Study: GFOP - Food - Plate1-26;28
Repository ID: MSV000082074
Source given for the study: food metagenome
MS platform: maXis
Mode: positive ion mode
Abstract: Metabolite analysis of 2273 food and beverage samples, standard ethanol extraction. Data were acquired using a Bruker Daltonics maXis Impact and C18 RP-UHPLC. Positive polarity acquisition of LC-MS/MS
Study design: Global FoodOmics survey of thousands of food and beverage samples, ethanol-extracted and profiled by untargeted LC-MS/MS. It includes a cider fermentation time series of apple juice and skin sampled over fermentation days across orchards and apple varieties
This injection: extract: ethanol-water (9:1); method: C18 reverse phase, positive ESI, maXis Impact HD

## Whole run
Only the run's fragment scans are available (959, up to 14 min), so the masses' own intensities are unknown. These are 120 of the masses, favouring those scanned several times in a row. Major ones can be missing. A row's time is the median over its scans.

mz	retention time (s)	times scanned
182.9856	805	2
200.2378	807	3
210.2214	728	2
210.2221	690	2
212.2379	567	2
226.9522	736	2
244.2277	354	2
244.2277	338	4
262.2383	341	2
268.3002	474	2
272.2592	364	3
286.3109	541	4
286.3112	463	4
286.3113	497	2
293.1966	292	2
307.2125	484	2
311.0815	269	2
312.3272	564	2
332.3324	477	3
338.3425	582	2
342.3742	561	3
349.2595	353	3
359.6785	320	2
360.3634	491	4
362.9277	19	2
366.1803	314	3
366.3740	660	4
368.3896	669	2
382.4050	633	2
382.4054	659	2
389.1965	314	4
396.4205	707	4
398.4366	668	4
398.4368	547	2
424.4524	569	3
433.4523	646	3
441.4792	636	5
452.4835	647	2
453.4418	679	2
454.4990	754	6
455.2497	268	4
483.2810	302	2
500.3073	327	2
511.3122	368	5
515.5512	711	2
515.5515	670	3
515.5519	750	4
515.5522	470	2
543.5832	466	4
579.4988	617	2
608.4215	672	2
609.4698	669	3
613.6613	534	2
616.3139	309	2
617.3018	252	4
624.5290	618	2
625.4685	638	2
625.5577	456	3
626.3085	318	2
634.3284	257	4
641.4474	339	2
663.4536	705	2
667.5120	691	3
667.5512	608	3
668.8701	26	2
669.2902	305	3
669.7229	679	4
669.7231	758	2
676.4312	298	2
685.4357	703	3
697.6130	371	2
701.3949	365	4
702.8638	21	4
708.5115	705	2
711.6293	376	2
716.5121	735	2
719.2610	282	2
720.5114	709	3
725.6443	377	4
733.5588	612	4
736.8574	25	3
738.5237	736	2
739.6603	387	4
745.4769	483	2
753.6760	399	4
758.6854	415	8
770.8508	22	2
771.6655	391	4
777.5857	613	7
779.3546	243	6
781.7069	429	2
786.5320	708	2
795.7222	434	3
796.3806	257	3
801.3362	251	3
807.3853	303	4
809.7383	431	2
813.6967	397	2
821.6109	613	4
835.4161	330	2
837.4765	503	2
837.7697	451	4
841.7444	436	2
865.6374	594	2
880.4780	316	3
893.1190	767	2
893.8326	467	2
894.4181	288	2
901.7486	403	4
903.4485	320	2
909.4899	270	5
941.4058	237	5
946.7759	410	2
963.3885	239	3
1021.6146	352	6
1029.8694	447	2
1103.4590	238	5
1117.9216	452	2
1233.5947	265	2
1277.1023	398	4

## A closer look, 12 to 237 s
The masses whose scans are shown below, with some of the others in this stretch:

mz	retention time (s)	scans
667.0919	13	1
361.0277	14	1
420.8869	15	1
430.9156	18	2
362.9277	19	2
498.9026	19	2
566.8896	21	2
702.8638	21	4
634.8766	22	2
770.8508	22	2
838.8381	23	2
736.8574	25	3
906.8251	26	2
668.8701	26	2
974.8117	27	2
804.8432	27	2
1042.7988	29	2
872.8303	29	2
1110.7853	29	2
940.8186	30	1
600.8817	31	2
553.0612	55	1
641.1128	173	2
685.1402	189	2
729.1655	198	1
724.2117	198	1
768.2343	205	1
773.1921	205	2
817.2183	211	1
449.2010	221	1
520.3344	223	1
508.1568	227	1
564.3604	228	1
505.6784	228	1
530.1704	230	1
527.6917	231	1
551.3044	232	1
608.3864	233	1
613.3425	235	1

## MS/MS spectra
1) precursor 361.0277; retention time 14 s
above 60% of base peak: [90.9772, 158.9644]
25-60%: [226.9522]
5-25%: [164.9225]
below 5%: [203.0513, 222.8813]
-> Reads as inorganic or metal-containing ion. (p = 0.80)

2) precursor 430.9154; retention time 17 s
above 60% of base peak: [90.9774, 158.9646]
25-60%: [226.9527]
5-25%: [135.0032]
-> Reads as salt cluster ion. (p = 0.84)

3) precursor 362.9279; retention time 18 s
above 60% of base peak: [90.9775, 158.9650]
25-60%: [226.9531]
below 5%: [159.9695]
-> Reads as salt cluster ion. (p = 0.94)

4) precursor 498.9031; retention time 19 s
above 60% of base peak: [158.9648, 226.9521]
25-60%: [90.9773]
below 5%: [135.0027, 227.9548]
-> Reads as salt cluster ion. (p = 0.96)

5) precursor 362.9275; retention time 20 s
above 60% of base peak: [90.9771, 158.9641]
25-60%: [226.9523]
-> Reads as salt cluster ion. (p = 0.80)

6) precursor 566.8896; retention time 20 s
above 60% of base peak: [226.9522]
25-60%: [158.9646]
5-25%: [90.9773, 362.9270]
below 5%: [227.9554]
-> Reads as salt cluster ion. (p = 0.80)

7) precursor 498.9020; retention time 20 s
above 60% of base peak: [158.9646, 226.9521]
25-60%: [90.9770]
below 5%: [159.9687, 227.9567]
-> Reads as salt cluster ion. (p = 0.96)

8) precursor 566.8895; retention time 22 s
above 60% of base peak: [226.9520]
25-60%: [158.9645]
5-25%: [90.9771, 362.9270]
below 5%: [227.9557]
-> Reads as salt cluster ion. (p = 0.80)

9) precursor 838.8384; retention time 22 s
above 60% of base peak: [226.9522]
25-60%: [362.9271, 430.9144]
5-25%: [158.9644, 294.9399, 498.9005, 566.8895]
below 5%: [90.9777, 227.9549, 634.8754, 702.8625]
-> Reads as salt cluster ion. (p = 0.89)

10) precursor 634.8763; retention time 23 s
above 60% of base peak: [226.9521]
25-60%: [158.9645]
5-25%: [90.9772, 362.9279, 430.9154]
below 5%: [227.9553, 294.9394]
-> Reads as salt cluster ion. (p = 0.80)

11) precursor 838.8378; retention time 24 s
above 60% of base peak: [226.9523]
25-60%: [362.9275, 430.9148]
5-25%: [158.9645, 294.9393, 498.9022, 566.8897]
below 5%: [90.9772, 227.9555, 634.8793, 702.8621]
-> Reads as salt cluster ion. (p = 0.89)

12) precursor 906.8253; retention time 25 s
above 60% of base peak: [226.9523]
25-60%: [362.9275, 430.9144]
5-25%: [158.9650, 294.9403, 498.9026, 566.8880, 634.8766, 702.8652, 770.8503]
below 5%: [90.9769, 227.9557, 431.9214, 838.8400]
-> Reads as salt cluster ion. (p = 0.90)

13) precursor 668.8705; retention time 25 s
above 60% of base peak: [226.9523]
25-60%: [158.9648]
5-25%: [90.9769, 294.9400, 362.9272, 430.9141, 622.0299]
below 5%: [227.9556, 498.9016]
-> Reads as inorganic or metal-containing ion. (p = 0.80)

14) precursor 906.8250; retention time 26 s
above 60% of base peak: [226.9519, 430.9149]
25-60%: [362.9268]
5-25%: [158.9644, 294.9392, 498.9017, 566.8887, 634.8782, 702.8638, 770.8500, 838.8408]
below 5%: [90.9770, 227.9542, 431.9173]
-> Reads as salt cluster ion. (p = 0.90)

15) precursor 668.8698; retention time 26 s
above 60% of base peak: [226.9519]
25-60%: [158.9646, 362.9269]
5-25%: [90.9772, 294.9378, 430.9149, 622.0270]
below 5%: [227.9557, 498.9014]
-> Reads as inorganic or metal-containing ion. (p = 0.80)

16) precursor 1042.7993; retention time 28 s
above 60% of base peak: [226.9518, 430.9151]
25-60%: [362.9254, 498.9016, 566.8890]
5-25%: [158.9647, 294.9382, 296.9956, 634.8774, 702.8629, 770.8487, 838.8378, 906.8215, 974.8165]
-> Reads as salt cluster ion. (p = 0.70)

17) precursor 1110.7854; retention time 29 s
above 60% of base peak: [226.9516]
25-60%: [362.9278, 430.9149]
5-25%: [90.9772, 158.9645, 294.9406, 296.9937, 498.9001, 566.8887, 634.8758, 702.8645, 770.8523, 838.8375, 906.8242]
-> Reads as salt cluster ion. (p = 0.93)

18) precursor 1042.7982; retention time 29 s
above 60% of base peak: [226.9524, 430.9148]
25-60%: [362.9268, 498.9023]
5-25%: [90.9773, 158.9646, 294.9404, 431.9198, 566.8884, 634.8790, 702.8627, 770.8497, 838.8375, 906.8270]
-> Reads as salt cluster ion. (p = 0.95)

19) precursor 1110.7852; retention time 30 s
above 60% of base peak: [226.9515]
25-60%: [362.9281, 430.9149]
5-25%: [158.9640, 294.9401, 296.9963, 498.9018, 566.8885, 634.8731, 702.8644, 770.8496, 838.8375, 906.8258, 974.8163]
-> Reads as salt cluster ion. (p = 0.93)

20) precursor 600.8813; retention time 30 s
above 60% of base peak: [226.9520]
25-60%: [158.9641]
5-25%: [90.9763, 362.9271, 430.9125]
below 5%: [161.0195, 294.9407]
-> Reads as inorganic or metal-containing ion. (p = 0.80)

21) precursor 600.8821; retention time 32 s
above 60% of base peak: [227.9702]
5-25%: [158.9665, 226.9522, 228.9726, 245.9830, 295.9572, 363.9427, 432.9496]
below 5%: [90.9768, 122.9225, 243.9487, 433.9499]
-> Reads as inorganic or metal-containing ion. (p = 0.65)

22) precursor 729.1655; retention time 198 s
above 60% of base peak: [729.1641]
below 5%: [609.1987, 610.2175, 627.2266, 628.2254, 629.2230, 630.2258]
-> Ion formula probably C32H34NaO18+. Another ion of the same compound would help confirm this.

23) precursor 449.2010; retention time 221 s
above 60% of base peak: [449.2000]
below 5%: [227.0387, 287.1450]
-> Ion formula probably C18H34NaO11+. Another ion of the same compound would help confirm this.

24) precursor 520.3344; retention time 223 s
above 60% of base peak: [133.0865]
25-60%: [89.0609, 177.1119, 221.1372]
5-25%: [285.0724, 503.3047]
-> C22H46O12, seen as [M+NH4]+; assigned to undecaethylene glycol, OCCOCCOCCOCCOCCOCCOCCOCCOCCOCCOCCO. (p = 0.93). Class: Organooxygen compounds.
Annotated peaks: 89.0609 = C4H9O2+; 133.0865 = C6H13O3+; 177.1119 = C8H17O4+
Possible structures for C22H46O12 [M+NH4]+ (probability): undecaethylene glycol, OCCOCCOCCOCCOCCOCCOCCOCCOCCOCCOCCO: 93%; none of these: 7%

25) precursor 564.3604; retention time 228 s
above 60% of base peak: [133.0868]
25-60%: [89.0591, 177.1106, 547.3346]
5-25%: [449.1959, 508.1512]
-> Likely dodecaethylene glycol, OCCOCCOCCOCCOCCOCCOCCOCCOCCOCCOCCOCCO (C24H50O13, [M+NH4]+). (p = 0.76). Class: Organooxygen compounds. A better scan would help confirm this.
Annotated peaks: 89.0591 = C4H9O2+; 133.0868 = C6H13O3+; 547.3346 = C24H51O13+ loss of NH3
Possible structures for C24H50O13 [M+NH4]+ (probability): dodecaethylene glycol, OCCOCCOCCOCCOCCOCCOCCOCCOCCOCCOCCOCCO: 76%; none of these: 24%

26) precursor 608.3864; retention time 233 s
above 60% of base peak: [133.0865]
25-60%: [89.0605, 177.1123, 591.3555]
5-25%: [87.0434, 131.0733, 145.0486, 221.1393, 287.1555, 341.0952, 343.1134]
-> [M+NH4]+ of C26H54O14. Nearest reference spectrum HO-PEG13-OH, OCCOCCOCCOCCOCCOCCOCCOCCOCCOCCOCCOCCOCCO; the fit is partial, so an isomer is as likely.
Annotated peaks: 87.0434 = C4H7O2+; 89.0605 = C4H9O2+; 133.0865 = C6H13O3+; 177.1123 = C8H17O4+; 221.1393 = C10H21O5+

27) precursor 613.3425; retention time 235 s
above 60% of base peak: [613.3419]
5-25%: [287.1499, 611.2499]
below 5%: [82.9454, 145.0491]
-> Appears at about the same time as scan 26, and together they fit one molecule, C26H54O14, as [M+NH4]+ there and [M+Na]+ here. That would make the ion C26H54NaO14+.

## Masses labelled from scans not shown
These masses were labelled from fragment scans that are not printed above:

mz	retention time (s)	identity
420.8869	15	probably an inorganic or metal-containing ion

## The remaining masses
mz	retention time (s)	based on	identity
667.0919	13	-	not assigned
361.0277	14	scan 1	probably an inorganic or metal-containing ion
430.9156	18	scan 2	probably a salt cluster ion
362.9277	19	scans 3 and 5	probably a salt cluster ion
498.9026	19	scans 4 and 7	probably a salt cluster ion
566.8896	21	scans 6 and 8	probably a salt cluster ion
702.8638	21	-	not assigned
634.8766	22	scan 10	probably a salt cluster ion
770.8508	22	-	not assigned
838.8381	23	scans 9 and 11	probably a salt cluster ion
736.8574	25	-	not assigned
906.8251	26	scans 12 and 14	probably a salt cluster ion
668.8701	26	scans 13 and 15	probably an inorganic or metal-containing ion
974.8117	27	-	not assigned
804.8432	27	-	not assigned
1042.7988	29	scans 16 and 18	probably a salt cluster ion
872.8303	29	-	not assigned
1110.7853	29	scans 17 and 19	probably a salt cluster ion
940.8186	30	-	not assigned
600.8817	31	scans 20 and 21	probably an inorganic or metal-containing ion
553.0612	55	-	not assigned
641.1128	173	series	probably a PEG-type polymer or detergent, in a series 44.026 Da apart in neutral mass
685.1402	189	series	probably a PEG-type polymer or detergent, in a series 44.026 Da apart in neutral mass
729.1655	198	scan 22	tentatively C32H34NaO18+, in a PEG-type series, so probably a contaminant
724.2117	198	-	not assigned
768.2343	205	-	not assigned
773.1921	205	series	probably a PEG-type polymer or detergent, in a series 44.026 Da apart in neutral mass
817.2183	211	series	probably a PEG-type polymer or detergent, in a series 44.026 Da apart in neutral mass
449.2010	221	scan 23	tentatively C18H34NaO11+
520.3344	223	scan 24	undecaethylene glycol, C22H46O12 [M+NH4]+, usually a lab contaminant
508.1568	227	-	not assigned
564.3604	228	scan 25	likely dodecaethylene glycol, C24H50O13 [M+NH4]+, usually a lab contaminant
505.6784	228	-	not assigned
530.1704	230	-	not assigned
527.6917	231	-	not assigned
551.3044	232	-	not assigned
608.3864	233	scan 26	tentatively HO-PEG13-OH or an isomer, C26H54O14 [M+NH4]+, usually a lab contaminant
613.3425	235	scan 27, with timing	probably [M+Na]+ of the molecule that gives 608.3864 (tentatively HO-PEG13-OH or an isomer), usually a lab contaminant

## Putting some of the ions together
- At 233 s, 2 masses probably come from one molecule, tentatively HO-PEG13-OH or an isomer (C26H54O14), usually a lab contaminant: 608.3864 [M+NH4]+ and 613.3425 [M+Na]+.